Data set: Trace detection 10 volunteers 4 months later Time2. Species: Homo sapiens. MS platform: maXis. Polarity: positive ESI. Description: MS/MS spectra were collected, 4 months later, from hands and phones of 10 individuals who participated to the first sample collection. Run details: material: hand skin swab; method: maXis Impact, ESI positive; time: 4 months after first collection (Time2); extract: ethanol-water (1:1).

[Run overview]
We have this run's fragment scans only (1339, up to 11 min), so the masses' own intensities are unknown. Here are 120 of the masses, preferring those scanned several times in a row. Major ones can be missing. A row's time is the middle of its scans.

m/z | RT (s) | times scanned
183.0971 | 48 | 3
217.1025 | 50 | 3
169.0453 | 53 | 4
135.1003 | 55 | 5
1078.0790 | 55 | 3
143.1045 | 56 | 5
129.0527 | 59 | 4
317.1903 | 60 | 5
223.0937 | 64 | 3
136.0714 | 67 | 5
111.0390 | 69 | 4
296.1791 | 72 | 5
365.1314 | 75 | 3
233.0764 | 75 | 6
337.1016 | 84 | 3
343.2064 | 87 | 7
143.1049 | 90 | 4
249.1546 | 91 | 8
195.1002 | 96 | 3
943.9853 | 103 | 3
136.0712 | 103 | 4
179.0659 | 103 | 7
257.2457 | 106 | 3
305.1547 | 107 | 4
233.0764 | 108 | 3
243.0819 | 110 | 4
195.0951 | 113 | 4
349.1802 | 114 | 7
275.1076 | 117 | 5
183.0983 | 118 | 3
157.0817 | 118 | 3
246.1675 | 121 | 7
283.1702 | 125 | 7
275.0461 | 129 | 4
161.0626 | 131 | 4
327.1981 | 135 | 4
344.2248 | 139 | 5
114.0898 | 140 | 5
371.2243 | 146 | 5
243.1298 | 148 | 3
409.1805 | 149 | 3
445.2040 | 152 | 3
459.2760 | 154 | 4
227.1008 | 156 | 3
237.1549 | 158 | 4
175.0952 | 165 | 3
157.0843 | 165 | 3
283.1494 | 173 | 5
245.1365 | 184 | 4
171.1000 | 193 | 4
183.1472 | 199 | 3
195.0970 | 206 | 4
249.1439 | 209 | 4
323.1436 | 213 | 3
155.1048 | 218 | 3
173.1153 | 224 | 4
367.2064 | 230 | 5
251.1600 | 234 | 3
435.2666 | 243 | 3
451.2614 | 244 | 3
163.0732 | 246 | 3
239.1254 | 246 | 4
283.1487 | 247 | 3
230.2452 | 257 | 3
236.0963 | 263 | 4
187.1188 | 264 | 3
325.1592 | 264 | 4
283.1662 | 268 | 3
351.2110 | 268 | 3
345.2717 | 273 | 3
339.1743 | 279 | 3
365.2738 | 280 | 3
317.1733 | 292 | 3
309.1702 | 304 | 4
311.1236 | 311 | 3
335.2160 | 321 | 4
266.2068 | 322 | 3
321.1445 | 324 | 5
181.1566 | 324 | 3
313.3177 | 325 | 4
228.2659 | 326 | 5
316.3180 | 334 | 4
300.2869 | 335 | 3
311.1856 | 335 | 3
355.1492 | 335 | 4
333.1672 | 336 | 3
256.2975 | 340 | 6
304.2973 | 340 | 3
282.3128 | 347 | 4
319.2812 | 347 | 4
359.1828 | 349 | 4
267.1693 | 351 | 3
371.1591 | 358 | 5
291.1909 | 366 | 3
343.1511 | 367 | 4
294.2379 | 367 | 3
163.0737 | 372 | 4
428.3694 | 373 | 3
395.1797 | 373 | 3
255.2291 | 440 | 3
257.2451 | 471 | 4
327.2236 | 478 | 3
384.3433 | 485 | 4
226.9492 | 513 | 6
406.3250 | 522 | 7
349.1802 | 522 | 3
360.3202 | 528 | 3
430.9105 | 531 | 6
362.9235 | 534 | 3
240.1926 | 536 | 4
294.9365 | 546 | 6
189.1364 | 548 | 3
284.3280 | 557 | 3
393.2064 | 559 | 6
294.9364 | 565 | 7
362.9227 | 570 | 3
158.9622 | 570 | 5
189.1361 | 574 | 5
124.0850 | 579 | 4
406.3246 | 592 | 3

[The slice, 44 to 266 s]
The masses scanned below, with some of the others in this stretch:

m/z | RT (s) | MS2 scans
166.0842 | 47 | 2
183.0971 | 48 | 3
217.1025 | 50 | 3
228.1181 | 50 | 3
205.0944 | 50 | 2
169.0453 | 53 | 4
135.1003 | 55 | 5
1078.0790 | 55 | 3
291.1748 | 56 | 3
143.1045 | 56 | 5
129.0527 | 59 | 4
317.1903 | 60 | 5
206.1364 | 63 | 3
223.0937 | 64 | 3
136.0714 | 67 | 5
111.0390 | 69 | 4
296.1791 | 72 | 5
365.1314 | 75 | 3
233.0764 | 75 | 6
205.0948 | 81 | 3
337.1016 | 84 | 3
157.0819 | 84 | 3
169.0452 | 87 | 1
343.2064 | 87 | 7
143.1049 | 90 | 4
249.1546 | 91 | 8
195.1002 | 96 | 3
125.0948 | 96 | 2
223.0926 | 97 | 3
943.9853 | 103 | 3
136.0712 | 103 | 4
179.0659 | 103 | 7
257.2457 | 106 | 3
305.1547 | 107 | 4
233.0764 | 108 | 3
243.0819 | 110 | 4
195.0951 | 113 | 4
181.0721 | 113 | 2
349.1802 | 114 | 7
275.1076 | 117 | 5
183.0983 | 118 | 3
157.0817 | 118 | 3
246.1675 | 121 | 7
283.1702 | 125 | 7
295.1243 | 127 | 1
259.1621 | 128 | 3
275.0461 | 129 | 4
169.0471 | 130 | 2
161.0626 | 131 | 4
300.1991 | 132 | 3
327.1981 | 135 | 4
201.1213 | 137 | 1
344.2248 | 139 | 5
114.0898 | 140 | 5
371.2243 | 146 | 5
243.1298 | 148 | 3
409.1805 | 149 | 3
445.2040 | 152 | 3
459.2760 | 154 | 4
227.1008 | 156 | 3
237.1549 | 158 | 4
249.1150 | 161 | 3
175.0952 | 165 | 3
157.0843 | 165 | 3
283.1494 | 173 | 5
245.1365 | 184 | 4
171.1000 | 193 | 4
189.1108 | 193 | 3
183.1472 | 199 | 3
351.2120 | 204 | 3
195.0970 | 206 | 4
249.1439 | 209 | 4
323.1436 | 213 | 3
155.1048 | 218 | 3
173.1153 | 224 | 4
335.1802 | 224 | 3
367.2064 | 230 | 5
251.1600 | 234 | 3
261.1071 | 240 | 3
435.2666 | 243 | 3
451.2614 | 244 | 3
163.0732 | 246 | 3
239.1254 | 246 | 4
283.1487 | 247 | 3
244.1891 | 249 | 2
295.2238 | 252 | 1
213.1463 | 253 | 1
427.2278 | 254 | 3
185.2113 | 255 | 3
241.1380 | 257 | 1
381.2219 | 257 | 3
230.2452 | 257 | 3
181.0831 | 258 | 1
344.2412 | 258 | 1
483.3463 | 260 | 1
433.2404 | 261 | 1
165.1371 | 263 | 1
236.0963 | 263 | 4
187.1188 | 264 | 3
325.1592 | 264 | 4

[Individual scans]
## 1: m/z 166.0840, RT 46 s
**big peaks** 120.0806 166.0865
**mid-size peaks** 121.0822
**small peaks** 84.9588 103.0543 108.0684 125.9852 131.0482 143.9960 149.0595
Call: C9H12NO2+; most likely C9H11NO2 as [M+H]+. No structure assigned. A better scan would help confirm this.
Peaks: 166.0865 precursor; 149.0595 C9H9O2+; 131.0482 C9H7O+; 120.0806 C8H10N+; 103.0543 C8H7+
Possible structures (probability): Cinnamic acid, O=C(O)C=Cc1ccccc1 as [M+NH4]+ 8%; Phenylalanine, NC(Cc1ccccc1)C(=O)O as [M+H]+ 5%; not listed 87%

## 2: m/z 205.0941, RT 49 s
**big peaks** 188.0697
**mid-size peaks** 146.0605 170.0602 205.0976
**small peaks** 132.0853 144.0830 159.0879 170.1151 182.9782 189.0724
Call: Likely Tryptophan, NC(Cc1c[nH]c2ccccc12)C(=O)O (C11H12N2O2, [M+H]+). Class: Indoles and derivatives.
Peaks: 205.0976 precursor; 188.0697 C11H10NO2+; 170.0602 C11H8NO+; 146.0605 C9H8NO+
Possible structures for C11H12N2O2 [M+H]+ (probability): Tryptophan, NC(Cc1c[nH]c2ccccc12)C(=O)O 80%; not listed 20%

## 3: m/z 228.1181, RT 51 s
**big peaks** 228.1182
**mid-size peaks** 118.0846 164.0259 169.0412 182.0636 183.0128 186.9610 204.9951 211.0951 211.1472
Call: Ion formula probably C9H19NNaO4+. Another ion of the same compound would help confirm this. Some main peaks are unassigned, so the spectrum may be mixed.

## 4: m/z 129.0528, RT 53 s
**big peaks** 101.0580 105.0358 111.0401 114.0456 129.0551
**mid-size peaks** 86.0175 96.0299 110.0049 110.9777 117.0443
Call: Ion formula probably C6H9O3+. A better scan would help confirm this. Some main peaks are unassigned, so the spectrum may be mixed.

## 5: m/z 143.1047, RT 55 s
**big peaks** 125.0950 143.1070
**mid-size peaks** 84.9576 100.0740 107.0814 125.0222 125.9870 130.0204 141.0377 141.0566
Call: Ion formula probably C8H15O2+. A better scan would help confirm this.

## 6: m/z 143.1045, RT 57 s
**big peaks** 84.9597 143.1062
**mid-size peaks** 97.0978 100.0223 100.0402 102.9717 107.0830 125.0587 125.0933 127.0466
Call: Ion formula probably C8H15O2+. A better scan would help confirm this. Some main peaks are unassigned, so the spectrum may be mixed.

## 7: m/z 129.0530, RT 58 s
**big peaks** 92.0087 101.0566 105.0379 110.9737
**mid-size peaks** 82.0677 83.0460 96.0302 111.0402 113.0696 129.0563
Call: Ion formula probably C6H9O3+. A better scan would help confirm this. Some main peaks are unassigned, so the spectrum may be mixed.

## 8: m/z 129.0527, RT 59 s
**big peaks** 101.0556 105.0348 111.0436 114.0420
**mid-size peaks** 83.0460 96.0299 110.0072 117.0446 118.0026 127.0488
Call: Ion formula probably C6H9O3+. A better scan would help confirm this. Some main peaks are unassigned, so the spectrum may be mixed.

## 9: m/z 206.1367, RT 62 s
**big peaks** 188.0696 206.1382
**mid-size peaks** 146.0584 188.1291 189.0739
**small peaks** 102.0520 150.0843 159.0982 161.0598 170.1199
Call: Ion formula probably C9H20NO4+. A better scan would help confirm this.

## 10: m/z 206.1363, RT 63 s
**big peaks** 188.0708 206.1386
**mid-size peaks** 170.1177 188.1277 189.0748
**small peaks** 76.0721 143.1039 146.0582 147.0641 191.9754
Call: Ion formula probably C9H20NO4+. A better scan would help confirm this.

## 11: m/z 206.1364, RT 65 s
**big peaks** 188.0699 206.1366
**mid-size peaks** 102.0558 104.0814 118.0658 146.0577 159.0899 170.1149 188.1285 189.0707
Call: Ion formula probably C9H20NO4+. A better scan would help confirm this.

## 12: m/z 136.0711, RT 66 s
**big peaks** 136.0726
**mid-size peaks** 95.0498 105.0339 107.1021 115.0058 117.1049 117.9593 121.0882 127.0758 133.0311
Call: Ion formula probably C6H11NNaO+. Another ion of the same compound would help confirm this.

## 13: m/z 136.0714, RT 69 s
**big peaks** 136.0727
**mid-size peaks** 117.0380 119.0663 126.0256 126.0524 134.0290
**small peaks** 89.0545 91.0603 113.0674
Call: Ion formula probably C6H11NNaO+. Another ion of the same compound would help confirm this.

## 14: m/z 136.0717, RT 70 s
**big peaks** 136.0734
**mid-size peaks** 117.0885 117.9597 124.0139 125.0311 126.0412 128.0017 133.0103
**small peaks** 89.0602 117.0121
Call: Ion formula probably C6H11NNaO+. Another ion of the same compound would help confirm this.

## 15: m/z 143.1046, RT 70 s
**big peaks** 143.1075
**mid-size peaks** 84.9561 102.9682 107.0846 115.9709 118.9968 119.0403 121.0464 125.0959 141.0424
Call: Ion formula probably C8H15O2+. A better scan would help confirm this.

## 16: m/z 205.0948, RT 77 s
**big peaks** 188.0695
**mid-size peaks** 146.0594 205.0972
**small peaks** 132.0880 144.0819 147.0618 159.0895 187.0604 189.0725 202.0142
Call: Likely Tryptophan, NC(Cc1c[nH]c2ccccc12)C(=O)O (C11H12N2O2, [M+H]+). Class: Indoles and derivatives.
Peaks: 205.0972 precursor; 188.0695 C11H10NO2+; 146.0594 C9H8NO+; 144.0819 C10H10N+
Possible structures for C11H12N2O2 [M+H]+ (probability): Tryptophan, NC(Cc1c[nH]c2ccccc12)C(=O)O 80%; not listed 20%

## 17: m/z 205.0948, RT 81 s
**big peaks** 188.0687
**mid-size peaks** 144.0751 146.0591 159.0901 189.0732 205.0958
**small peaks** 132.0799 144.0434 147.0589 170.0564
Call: Likely Tryptophan, NC(Cc1c[nH]c2ccccc12)C(=O)O (C11H12N2O2, [M+H]+). Class: Indoles and derivatives.
Peaks: 205.0958 precursor; 188.0687 C11H10NO2+; 159.0901 C10H11N2+ tryptophan immonium; 146.0591 C9H8NO+; 144.0434 C9H6NO+; 132.0799 C9H10N+ (piece *Cc1c[nH]c2ccccc12)
Possible structures for C11H12N2O2 [M+H]+ (probability): Tryptophan, NC(Cc1c[nH]c2ccccc12)C(=O)O 88%; not listed 12%

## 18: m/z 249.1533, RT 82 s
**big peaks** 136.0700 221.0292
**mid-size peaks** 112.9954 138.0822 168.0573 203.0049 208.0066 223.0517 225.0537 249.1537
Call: Ion formula probably C12H22N2NaO2+. A better scan would help confirm this. Some main peaks are unassigned, so the spectrum may be mixed.

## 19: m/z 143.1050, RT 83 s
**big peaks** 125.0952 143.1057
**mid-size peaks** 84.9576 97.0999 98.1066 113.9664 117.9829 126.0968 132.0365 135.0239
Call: Ion formula probably C8H15O2+. A better scan would help confirm this.

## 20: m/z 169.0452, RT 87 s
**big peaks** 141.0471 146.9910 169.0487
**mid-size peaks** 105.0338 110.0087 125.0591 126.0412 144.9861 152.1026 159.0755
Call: Ion formula probably C6H10NaO4+. Another ion of the same compound would help confirm this. Some main peaks are unassigned, so the spectrum may be mixed.

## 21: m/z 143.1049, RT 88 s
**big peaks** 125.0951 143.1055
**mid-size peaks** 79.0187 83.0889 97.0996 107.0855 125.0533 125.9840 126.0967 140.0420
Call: Ion formula probably C8H15O2+. A better scan would help confirm this.
Peaks: 143.1055 precursor; 125.0951 C8H13O+; 107.0855 C8H11+; 97.0996 C7H13+
Possible structures for C8H14O2 [M+H]+ (probability): CCCC1CCCC(=O)O1 10%; 1-(2-hydroxy-1-methylcyclopentyl)ethanone, CC(=O)C1(C)CCCC1O 7%; gamma-Octanolactone, CCCCC1CCC(=O)O1 5%; not listed 78%

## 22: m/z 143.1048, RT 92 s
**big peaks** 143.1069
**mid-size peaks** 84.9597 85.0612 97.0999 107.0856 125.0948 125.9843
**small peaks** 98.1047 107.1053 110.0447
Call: Ion formula probably C8H15O2+.

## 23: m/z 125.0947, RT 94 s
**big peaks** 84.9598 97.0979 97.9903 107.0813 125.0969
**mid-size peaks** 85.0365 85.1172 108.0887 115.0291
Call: Ion formula probably C8H13O+. A better scan would help confirm this.

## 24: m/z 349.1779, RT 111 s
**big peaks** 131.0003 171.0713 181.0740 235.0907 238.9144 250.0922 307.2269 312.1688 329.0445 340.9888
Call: Ion formula probably C14H30NaO8+. Another ion of the same compound would help confirm this.

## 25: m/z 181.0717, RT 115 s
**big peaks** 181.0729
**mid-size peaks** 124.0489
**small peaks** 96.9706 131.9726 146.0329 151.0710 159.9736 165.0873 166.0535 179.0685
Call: Ion formula probably C7H9N4O2+. A better scan would help confirm this.

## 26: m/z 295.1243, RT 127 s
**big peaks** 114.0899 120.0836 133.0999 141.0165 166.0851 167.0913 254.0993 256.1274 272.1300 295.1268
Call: Ion formula probably C14H19N2O5+. A better scan would help confirm this.

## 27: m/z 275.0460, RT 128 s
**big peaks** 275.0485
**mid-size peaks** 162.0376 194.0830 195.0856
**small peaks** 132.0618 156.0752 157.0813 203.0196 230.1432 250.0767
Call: Ion formula probably C13H11N2O3S+. A better scan would help confirm this.

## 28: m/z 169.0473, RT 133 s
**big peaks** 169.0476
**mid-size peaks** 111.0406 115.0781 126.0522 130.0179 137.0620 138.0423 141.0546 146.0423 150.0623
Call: Ion formula probably C6H10NaO4+. Some main peaks are unassigned, so the spectrum may be mixed.

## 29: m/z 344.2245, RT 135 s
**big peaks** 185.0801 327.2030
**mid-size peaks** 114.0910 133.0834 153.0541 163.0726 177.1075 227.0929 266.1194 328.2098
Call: Ion formula probably C14H34NO8+. A better scan would help confirm this. Some main peaks are unassigned, so the spectrum may be mixed.

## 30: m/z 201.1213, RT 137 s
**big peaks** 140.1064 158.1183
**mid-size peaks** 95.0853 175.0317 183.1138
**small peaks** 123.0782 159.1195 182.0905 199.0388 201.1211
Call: C9H17N2O3+; most likely C9H16N2O3 as [M+H]+. No structure assigned. A better scan would help confirm this.
Peaks: 201.1211 precursor; 183.1138 C9H15N2O2+; 158.1183 C8H16NO2+; 140.1064 C8H14NO+; 95.0853 C7H11+

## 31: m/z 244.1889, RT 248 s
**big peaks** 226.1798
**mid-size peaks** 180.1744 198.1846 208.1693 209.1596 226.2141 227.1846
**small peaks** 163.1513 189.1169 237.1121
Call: Composition C13H26NO3+; not identified further.
Peaks: 226.1798 C13H24NO2+; 208.1693 C13H22NO+; 198.1846 C12H24NO+; 180.1744 C12H22N+
Possible structures for C13H25NO3 [M+H]+ (probability): N-Undecanoylglycine, CCCCCCCCCCC(=O)NCC(=O)O 15%; not listed 85%

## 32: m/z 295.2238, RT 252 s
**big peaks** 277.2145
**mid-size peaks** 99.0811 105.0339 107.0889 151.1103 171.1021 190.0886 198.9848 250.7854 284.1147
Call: Ion formula probably C18H31O3+. Some main peaks are unassigned, so the spectrum may be mixed.

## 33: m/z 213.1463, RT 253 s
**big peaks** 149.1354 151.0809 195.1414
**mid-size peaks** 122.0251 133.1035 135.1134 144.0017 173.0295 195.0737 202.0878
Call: Ion formula probably C12H21O3+. Another ion of the same compound would help confirm this. Some main peaks are unassigned, so the spectrum may be mixed.

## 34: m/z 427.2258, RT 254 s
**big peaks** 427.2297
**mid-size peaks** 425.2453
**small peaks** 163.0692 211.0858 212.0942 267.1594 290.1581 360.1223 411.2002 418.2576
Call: Ion formula probably C20H36NaO8+. Another ion of the same compound would help confirm this.

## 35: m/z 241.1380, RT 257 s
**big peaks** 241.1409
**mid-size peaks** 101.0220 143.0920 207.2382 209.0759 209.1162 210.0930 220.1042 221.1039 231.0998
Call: Composition C11H22NaO4+; not identified further. Another ion of the same compound would help confirm this. Some main peaks are unassigned, so the spectrum may be mixed.

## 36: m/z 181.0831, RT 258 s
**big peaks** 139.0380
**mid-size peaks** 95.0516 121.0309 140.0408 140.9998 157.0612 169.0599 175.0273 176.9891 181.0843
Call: Tentatively Propylparaben, CCCOC(=O)c1ccc(O)cc1 (C10H12O3, [M+H]+).

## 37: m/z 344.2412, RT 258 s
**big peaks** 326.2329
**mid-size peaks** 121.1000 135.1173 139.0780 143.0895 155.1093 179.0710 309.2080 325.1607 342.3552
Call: Ion formula probably C18H34NO5+. A better scan would help confirm this. Some main peaks are unassigned, so the spectrum may be mixed.

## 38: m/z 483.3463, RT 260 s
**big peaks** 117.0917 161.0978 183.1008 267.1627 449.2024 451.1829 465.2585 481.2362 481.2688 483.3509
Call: Ion formula probably C24H51O9+. A better scan would help confirm this. Some main peaks are unassigned, so the spectrum may be mixed.

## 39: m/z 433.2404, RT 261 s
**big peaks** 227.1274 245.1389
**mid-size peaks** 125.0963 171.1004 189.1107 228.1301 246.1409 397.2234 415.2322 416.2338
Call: Ion formula probably C21H37O9+.
Peaks: 415.2322 C21H35O8+; 397.2234 C21H33O7+; 245.1389 C12H21O5+; 227.1274 C12H19O4+; 189.1107 C9H17O4+; 171.1004 C9H15O3+; 125.0963 C8H13O+

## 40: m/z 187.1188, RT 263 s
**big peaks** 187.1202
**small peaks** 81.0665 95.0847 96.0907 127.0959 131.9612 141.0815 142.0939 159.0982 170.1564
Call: Composition C10H16N2Na+; not identified further. Another ion of the same compound would help confirm this.

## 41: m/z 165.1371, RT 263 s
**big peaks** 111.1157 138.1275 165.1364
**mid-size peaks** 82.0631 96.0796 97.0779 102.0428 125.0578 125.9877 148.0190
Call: Ion formula probably C10H17N2+. A better scan would help confirm this.

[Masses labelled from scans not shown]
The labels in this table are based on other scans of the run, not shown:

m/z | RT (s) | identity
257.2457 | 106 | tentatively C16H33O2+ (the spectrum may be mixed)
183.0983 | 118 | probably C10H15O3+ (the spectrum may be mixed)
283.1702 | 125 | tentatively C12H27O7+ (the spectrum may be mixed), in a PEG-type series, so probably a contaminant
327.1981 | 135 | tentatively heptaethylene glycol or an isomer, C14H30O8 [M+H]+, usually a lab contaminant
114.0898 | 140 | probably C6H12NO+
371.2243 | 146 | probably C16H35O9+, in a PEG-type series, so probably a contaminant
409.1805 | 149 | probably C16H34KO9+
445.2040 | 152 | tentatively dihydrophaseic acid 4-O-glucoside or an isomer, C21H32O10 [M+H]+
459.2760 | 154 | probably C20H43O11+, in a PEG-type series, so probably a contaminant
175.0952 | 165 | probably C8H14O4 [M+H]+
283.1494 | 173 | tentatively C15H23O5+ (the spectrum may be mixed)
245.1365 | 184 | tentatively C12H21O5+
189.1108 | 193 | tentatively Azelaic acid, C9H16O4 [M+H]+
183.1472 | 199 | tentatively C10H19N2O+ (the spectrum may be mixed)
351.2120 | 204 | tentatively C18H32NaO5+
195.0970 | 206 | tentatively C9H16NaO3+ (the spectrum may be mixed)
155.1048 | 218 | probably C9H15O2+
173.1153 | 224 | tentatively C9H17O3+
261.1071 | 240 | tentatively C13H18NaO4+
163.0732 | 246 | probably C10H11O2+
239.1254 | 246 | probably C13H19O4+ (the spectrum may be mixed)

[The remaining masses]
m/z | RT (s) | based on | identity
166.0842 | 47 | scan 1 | probably C9H11NO2 [M+H]+
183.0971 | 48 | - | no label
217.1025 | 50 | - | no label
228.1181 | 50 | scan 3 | tentatively C9H19NNaO4+ (the spectrum may be mixed)
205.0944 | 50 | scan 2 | likely Tryptophan, C11H12N2O2 [M+H]+
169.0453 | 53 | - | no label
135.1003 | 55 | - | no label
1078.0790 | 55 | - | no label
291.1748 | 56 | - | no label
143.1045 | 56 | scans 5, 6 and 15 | tentatively C8H15O2+
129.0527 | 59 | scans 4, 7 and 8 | tentatively C6H9O3+ (the spectrum may be mixed)
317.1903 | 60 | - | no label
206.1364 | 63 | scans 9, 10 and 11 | tentatively C9H20NO4+
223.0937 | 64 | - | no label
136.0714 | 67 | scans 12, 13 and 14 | tentatively C6H11NNaO+
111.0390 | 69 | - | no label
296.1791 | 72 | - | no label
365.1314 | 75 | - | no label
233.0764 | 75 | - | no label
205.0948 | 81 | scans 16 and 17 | likely Tryptophan, C11H12N2O2 [M+H]+
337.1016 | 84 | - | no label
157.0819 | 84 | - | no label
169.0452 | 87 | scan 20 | tentatively C6H10NaO4+ (the spectrum may be mixed)
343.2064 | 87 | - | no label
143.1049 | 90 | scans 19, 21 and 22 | tentatively C8H15O2+
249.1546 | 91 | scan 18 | tentatively C12H22N2NaO2+ (the spectrum may be mixed)
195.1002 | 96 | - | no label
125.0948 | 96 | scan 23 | tentatively C8H13O+
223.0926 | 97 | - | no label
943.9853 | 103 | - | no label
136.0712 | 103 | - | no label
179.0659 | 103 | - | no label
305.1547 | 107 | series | probably a PEG-type polymer or detergent, one of a series 44.026 Da apart in neutral mass
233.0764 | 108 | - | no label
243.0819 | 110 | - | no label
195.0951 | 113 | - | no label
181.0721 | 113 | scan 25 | tentatively C7H9N4O2+
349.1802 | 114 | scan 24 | tentatively C14H30NaO8+, in a PEG-type series, so probably a contaminant
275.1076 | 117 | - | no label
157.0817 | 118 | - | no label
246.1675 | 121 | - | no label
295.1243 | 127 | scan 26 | tentatively C14H19N2O5+
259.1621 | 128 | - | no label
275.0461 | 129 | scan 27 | tentatively C13H11N2O3S+
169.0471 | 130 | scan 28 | tentatively C6H10NaO4+ (the spectrum may be mixed)
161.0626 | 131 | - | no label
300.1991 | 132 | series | probably a PEG-type polymer or detergent, one of a series 44.026 Da apart in neutral mass
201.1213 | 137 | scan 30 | probably C9H16N2O3 [M+H]+
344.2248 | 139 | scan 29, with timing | probably [M+NH4]+ of the molecule that gives 327.1981 (tentatively heptaethylene glycol or an isomer), usually a lab contaminant
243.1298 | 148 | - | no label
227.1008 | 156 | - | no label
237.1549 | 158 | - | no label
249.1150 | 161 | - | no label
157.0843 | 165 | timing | probably [M+H-H2O]+ of the molecule that gives 175.0952 (C8H14O4)
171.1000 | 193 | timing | probably [M+H-H2O]+ of the molecule that gives 189.1108 (tentatively Azelaic acid)
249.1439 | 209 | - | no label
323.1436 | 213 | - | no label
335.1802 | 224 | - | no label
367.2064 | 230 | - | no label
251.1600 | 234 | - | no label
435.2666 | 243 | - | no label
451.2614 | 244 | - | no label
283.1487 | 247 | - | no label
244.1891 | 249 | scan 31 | C13H26NO3+
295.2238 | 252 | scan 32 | tentatively C18H31O3+ (the spectrum may be mixed)
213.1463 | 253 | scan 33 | tentatively C12H21O3+ (the spectrum may be mixed)
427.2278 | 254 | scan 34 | tentatively C20H36NaO8+
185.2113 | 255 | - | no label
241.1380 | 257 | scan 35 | probably C11H22NaO4+ (the spectrum may be mixed)
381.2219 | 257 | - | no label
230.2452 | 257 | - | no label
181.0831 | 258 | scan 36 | tentatively Propylparaben, C10H12O3 [M+H]+
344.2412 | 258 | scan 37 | tentatively C18H34NO5+ (the spectrum may be mixed)
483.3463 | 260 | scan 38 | tentatively C24H51O9+ (the spectrum may be mixed)
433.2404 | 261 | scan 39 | tentatively C21H37O9+
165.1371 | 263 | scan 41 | tentatively C10H17N2+
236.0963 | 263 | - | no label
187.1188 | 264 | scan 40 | probably C10H16N2Na+
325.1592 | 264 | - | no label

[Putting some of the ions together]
- At 135 s, 2 masses probably come from one molecule, tentatively heptaethylene glycol or an isomer (C14H30O8), usually a lab contaminant: 327.1981 [M+H]+ and 344.2248 [M+NH4]+.
- At 165 s, 2 masses probably come from one molecule, C8H14O4: 175.0952 [M+H]+ and 157.0843 [M+H-H2O]+.
- At 193 s, 2 masses probably come from one molecule, tentatively Azelaic acid (C9H16O4): 189.1108 [M+H]+ and 171.1000 [M+H-H2O]+.